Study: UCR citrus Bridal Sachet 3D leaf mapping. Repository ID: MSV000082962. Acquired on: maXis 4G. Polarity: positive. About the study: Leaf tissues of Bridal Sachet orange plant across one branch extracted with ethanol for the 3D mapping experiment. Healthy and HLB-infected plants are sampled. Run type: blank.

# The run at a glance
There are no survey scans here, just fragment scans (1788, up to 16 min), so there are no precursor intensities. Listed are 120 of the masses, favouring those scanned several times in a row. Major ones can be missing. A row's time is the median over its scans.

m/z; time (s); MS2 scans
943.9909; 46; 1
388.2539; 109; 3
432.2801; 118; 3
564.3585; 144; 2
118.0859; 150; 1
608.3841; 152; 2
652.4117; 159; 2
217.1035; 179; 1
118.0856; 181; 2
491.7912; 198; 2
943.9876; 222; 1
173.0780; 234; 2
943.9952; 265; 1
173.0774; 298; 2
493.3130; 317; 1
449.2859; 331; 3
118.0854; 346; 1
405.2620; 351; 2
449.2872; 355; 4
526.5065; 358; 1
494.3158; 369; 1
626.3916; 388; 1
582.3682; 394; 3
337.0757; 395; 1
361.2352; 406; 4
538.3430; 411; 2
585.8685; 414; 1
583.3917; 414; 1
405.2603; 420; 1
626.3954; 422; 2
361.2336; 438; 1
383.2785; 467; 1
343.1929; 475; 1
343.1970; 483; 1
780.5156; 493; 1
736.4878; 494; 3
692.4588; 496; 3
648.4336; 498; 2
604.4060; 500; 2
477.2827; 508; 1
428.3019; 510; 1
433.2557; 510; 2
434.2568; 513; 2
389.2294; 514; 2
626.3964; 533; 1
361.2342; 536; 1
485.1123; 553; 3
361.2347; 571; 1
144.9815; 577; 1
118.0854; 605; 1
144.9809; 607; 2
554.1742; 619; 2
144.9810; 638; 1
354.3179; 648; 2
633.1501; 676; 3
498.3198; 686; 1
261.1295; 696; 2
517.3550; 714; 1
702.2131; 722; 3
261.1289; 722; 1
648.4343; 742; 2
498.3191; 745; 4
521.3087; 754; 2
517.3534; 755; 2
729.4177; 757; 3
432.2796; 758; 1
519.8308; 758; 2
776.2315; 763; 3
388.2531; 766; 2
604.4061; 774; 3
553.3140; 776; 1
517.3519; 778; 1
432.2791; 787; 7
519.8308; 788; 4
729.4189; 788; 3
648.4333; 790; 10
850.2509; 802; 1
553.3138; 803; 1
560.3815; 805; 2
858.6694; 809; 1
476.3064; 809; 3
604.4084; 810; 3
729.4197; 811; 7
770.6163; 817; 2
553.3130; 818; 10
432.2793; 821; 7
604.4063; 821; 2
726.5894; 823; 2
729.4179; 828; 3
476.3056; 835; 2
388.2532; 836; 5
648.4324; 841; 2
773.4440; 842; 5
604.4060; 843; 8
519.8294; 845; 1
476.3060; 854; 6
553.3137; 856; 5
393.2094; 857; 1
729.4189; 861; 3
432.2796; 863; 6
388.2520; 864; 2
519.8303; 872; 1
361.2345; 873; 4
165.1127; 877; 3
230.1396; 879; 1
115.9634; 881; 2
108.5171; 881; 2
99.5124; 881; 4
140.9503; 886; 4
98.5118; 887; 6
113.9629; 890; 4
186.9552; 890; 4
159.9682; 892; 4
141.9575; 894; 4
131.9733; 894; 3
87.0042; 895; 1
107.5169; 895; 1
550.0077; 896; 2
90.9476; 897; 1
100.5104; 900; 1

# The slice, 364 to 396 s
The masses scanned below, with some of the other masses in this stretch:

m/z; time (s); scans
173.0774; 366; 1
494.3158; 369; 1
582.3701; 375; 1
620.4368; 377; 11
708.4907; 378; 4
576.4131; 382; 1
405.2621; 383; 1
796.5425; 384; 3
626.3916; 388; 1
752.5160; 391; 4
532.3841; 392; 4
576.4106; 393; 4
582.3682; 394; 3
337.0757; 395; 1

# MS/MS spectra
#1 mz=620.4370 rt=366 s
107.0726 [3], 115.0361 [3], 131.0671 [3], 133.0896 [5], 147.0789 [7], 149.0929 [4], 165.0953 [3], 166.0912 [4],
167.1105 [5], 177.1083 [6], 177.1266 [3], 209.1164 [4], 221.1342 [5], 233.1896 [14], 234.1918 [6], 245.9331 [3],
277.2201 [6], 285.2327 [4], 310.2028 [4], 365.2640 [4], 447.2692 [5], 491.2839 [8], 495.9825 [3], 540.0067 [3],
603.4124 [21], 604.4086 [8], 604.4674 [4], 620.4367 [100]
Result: Tentative composition C32H62NO10+. A better scan would help confirm this.

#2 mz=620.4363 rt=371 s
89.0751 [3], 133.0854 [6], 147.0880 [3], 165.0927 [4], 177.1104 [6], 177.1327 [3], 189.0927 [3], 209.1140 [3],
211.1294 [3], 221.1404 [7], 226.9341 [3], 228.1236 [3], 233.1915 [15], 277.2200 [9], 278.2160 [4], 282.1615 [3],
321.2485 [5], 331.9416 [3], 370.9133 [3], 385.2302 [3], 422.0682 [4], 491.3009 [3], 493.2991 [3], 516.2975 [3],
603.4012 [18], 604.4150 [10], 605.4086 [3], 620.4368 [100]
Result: Tentative composition C32H62NO10+.

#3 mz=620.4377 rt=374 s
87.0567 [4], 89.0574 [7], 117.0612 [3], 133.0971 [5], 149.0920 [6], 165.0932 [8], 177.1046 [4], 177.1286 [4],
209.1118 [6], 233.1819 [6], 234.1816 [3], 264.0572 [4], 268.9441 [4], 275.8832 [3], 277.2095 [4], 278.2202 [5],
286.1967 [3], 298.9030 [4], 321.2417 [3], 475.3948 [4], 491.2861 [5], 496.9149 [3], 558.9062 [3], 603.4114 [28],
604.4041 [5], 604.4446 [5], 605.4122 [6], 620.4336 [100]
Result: Ion formula C32H62NO10+; adduct and structure open. A better scan would help confirm this.

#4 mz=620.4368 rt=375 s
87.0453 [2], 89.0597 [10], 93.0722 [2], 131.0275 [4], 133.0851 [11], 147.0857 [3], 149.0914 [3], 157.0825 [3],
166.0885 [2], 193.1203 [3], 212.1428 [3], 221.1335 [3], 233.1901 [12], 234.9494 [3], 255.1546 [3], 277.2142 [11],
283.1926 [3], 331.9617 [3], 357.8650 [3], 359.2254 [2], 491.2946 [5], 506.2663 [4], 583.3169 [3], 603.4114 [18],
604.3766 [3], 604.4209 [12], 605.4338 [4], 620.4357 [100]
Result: Tentative composition C32H62NO10+.

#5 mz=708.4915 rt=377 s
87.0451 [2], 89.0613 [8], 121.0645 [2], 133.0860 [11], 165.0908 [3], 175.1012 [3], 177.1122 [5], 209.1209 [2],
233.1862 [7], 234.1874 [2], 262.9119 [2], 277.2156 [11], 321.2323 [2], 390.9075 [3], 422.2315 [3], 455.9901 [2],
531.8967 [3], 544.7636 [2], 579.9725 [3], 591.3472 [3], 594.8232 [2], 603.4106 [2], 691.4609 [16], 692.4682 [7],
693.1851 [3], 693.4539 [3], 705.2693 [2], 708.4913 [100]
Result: Neutral losses: NH3 to 691.4609. Fragments with one fitting formula: 87.0451 C4H7O2+.

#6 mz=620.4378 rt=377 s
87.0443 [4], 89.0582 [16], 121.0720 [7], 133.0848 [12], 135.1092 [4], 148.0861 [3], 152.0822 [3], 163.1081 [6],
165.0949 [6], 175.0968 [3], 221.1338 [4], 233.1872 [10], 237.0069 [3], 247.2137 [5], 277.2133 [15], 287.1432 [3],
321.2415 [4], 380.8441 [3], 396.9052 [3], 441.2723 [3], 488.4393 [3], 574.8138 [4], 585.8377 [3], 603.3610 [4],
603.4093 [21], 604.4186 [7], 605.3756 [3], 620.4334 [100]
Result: Tentative composition C32H62NO10+. (p = 0.81)

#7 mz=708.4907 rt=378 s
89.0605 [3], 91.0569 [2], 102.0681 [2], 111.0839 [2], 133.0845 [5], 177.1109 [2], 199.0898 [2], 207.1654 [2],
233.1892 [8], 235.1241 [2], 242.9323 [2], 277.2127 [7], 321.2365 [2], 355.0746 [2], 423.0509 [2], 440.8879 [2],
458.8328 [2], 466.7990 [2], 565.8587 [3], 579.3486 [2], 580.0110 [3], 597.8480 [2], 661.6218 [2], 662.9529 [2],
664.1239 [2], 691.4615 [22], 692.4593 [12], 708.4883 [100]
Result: Neutral losses: NH3 to 691.4615. Fragments with one fitting formula: 89.0605 C4H9O2+.

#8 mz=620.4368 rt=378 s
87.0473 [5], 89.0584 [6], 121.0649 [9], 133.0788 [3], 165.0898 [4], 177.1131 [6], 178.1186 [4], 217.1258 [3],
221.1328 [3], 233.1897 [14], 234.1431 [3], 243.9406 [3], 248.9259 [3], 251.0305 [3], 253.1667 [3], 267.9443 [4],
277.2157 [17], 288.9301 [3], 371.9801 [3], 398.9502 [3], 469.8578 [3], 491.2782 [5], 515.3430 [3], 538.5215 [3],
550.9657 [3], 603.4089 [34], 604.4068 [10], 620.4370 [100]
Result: Tentative composition C32H62NO10+. (p = 0.57)

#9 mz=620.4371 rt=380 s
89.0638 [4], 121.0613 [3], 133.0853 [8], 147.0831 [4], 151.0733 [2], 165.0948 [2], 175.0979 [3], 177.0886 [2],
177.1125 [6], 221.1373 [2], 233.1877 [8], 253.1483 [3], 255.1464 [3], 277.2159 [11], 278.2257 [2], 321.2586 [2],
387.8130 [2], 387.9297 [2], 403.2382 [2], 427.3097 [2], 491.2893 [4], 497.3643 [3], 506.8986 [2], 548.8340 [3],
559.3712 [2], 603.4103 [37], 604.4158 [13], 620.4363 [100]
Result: [M+NH4]+ of C32H58O10; best candidate, uncertain: Igepal CA, CC(C)(C)CC(C)(C)c1ccc(OCCOCCOCCOCCOCCOCCOCCOCCOCCO)cc1. (p = 0.52).
Chance of each structure for C32H58O10 [M+NH4]+:
- 0.52 Igepal CA, CC(C)(C)CC(C)(C)c1ccc(OCCOCCOCCOCCOCCOCCOCCOCCOCCO)cc1
- 0.13 CCCCCCCCc1ccc(OCCOCCOCCOCCOCCOCCOCCOCCOCCO)cc1
- 0.35 something else

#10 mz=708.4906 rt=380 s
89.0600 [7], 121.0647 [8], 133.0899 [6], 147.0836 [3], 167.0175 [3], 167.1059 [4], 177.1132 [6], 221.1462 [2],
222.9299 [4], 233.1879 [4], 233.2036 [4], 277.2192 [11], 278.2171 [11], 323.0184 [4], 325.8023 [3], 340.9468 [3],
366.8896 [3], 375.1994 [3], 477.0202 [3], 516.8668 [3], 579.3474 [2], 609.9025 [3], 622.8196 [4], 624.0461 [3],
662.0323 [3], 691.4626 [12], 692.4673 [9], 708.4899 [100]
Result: Neutral losses: NH3 to 691.4626. Fragments with one fitting formula: 89.0600 C4H9O2+. Commonly read as 89.0600 (polyethylene glycol unit), though other structures fit.

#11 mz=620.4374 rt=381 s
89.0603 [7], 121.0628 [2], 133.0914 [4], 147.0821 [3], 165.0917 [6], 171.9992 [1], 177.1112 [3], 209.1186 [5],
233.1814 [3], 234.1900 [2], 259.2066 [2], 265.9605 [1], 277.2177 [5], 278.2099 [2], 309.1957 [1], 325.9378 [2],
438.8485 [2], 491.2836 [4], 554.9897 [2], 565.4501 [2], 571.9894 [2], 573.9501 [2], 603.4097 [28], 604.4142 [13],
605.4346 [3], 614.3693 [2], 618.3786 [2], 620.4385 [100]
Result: [M+NH4]+ of C32H58O10; best candidate, uncertain: Igepal CA, CC(C)(C)CC(C)(C)c1ccc(OCCOCCOCCOCCOCCOCCOCCOCCOCCO)cc1. (p = 0.54). Likely class: Benzene and substituted derivatives. A better scan would help confirm this.
Chance of each structure for C32H58O10 [M+NH4]+:
- 0.54 Igepal CA, CC(C)(C)CC(C)(C)c1ccc(OCCOCCOCCOCCOCCOCCOCCOCCOCCO)cc1
- 0.12 CCCCCCCCc1ccc(OCCOCCOCCOCCOCCOCCOCCOCCOCCO)cc1
- 0.34 something else

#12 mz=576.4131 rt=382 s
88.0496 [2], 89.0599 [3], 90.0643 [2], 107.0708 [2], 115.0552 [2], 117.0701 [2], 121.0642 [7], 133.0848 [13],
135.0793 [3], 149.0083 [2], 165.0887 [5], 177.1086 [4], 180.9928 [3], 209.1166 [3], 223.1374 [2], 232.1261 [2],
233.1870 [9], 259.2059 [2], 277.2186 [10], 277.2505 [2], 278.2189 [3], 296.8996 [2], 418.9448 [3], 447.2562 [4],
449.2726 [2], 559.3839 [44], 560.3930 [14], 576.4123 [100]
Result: Likely Anapoe-X-114, CC(C)(C)CC(C)(C)c1ccc(OCCOCCOCCOCCOCCOCCOCCOCCO)cc1 (C30H54O9, [M+NH4]+). (p = 0.72).
Chance of each structure for C30H54O9 [M+NH4]+:
- 0.72 Anapoe-X-114, CC(C)(C)CC(C)(C)c1ccc(OCCOCCOCCOCCOCCOCCOCCOCCO)cc1
- 0.04 CCCCCCCCc1ccc(OCCOCCOCCOCCOCCOCCOCCOCCO)cc1
- 0.24 something else

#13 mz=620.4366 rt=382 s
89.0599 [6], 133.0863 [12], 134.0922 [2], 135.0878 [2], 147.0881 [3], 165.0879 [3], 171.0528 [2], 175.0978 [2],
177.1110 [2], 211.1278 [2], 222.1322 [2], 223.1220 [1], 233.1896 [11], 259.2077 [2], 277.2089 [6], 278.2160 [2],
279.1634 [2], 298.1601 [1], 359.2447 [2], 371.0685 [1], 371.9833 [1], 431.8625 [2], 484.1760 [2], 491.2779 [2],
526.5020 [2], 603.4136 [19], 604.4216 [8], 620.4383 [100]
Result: Tentative composition C32H62NO10+. (p = 0.57).
Chance of each structure for C32H58O10 [M+NH4]+:
- 0.31 CCCCCCCCc1ccc(OCCOCCOCCOCCOCCOCCOCCOCCOCCO)cc1
- 0.04 CC(C)CCCCCc1ccc(OCCOCCOCCOCCOCCOCCOCCOCCOCCO)cc1
- 0.65 something else

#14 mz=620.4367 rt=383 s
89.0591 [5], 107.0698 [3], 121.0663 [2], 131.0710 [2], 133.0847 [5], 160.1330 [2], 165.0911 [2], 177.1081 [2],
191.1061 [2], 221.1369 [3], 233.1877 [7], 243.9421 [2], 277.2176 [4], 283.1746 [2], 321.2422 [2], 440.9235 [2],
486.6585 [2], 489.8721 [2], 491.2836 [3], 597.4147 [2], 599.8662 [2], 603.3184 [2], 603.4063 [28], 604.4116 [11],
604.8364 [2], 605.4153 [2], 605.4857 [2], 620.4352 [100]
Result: [M+NH4]+ of C32H58O10; best candidate, uncertain: Igepal CA, CC(C)(C)CC(C)(C)c1ccc(OCCOCCOCCOCCOCCOCCOCCOCCOCCO)cc1. (p = 0.54). Likely class: Benzene and substituted derivatives.
Chance of each structure for C32H58O10 [M+NH4]+:
- 0.54 Igepal CA, CC(C)(C)CC(C)(C)c1ccc(OCCOCCOCCOCCOCCOCCOCCOCCOCCO)cc1
- 0.13 CCCCCCCCc1ccc(OCCOCCOCCOCCOCCOCCOCCOCCOCCO)cc1
- 0.33 something else

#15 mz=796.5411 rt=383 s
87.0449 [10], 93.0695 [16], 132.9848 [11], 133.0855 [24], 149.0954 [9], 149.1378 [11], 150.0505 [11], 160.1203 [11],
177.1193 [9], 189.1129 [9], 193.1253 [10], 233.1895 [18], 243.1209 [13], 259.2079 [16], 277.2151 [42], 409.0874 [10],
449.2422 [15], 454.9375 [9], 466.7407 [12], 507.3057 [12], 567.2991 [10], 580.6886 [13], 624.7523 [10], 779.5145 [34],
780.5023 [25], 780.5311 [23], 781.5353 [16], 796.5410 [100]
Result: Neutral losses: NH3 to 779.5145. Fragments with one fitting formula: 149.1378 C5H17N4O+, 87.0449 C4H7O2+.

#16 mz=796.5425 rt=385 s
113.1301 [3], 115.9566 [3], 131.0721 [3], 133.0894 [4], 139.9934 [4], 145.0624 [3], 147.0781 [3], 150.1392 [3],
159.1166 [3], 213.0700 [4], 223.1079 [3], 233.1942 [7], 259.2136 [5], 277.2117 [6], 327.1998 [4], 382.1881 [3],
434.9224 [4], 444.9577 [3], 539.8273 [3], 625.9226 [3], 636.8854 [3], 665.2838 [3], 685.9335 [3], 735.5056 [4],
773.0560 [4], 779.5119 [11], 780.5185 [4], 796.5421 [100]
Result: Neutral losses: NH3 to 779.5119. Fragments with one fitting formula: 159.1166 C12H15+.

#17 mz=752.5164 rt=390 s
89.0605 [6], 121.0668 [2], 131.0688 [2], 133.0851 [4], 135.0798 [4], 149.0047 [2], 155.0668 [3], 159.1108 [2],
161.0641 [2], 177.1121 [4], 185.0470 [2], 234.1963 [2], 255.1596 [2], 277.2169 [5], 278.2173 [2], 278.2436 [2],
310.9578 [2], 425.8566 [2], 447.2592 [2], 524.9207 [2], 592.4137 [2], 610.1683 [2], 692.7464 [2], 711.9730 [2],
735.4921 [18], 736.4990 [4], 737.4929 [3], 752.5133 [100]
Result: Neutral losses: NH3 to 735.4921. Fragments with one fitting formula: 89.0605 C4H9O2+. Commonly read as 89.0605 (polyethylene glycol unit), though other structures fit.

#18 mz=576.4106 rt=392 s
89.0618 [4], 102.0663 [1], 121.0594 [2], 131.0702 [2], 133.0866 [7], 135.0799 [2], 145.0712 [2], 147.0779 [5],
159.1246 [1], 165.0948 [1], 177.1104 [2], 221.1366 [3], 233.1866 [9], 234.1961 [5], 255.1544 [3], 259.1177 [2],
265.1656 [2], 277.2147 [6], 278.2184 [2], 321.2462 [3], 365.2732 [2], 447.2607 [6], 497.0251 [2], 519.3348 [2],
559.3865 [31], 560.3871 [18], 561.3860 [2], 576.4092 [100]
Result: Likely Anapoe-X-114, CC(C)(C)CC(C)(C)c1ccc(OCCOCCOCCOCCOCCOCCOCCOCCO)cc1 (C30H54O9, [M+NH4]+). (p = 0.72).
Chance of each structure for C30H54O9 [M+NH4]+:
- 0.72 Anapoe-X-114, CC(C)(C)CC(C)(C)c1ccc(OCCOCCOCCOCCOCCOCCOCCOCCO)cc1
- 0.04 CCCCCCCCc1ccc(OCCOCCOCCOCCOCCOCCOCCOCCO)cc1
- 0.24 something else

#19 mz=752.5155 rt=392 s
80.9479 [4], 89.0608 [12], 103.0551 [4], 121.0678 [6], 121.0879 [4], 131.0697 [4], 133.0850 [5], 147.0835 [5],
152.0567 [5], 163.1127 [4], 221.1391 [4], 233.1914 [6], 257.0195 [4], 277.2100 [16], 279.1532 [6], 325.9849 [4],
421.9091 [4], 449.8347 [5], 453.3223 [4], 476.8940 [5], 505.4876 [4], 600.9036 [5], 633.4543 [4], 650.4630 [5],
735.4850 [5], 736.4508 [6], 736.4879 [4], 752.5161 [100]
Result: Tentative composition C38H74NO13+.

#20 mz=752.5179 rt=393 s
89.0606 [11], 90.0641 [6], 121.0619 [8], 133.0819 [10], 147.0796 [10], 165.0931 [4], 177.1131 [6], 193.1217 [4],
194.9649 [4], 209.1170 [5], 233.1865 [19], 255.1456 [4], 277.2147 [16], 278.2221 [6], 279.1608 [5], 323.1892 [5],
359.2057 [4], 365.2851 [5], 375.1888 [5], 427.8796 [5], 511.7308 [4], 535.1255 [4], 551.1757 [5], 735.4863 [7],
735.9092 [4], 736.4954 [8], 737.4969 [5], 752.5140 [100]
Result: Neutral losses: NH3 to 735.4863. Fragments with one fitting formula: 89.0606 C4H9O2+. Commonly read as 89.0606 (polyethylene glycol unit), though other structures fit.

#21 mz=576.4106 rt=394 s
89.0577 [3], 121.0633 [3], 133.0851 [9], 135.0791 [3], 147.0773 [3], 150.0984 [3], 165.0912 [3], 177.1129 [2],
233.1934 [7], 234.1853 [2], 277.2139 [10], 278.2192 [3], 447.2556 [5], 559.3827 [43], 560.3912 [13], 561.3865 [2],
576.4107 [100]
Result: Likely Anapoe-X-114, CC(C)(C)CC(C)(C)c1ccc(OCCOCCOCCOCCOCCOCCOCCOCCO)cc1 (C30H54O9, [M+NH4]+). (p = 0.72).
Chance of each structure for C30H54O9 [M+NH4]+:
- 0.72 Anapoe-X-114, CC(C)(C)CC(C)(C)c1ccc(OCCOCCOCCOCCOCCOCCOCCOCCO)cc1
- 0.04 CCCCCCCCc1ccc(OCCOCCOCCOCCOCCOCCOCCOCCO)cc1
- 0.24 something else

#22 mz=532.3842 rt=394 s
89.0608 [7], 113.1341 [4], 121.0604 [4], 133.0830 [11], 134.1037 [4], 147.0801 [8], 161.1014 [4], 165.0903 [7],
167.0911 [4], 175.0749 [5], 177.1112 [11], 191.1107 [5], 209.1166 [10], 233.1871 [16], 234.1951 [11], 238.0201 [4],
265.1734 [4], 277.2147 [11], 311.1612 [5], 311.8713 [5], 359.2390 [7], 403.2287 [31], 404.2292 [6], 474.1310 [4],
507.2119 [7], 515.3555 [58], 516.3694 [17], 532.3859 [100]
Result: Likely CC(C)(C)CC(C)(C)c1ccc(OCCOCCOCCOCCOCCOCCOCCO)cc1 (C28H50O8, [M+NH4]+). A better scan would help confirm this. (p = 0.72).
Chance of each structure for C28H50O8 [M+NH4]+:
- 0.72 CC(C)(C)CC(C)(C)c1ccc(OCCOCCOCCOCCOCCOCCOCCO)cc1
- 0.03 CCCCCC(C)(C)c1ccc(OCCOCCOCCOCCOCCOCCOCCO)cc1
- 0.25 something else

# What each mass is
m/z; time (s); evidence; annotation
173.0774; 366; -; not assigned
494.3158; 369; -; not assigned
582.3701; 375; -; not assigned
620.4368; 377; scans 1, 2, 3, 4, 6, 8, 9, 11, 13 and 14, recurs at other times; tentatively Igepal CA, C32H58O10 [M+NH4]+, usually a lab contaminant (perhaps background, or a peak's tail)
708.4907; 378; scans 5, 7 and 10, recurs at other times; not assigned (perhaps background, or a peak's tail)
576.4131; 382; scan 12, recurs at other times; likely Anapoe-X-114, C30H54O9 [M+NH4]+, usually a lab contaminant (perhaps background, or a peak's tail)
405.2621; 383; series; likely an ethoxylated polymer, one of a series 44.026 Da apart in neutral mass
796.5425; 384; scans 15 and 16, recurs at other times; not assigned (perhaps background, or a peak's tail)
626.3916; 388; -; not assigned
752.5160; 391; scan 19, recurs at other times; tentatively C38H74NO13+ (perhaps background, or a peak's tail)
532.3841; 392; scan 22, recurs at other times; likely CC(C)(C)CC(C)(C)c1ccc(OCCOCCOCCOCCOCCOCCOCCO)cc1, C28H50O8 [M+NH4]+, usually a lab contaminant (perhaps background, or a peak's tail)
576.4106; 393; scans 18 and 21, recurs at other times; likely Anapoe-X-114, C30H54O9 [M+NH4]+, usually a lab contaminant (perhaps background, or a peak's tail)
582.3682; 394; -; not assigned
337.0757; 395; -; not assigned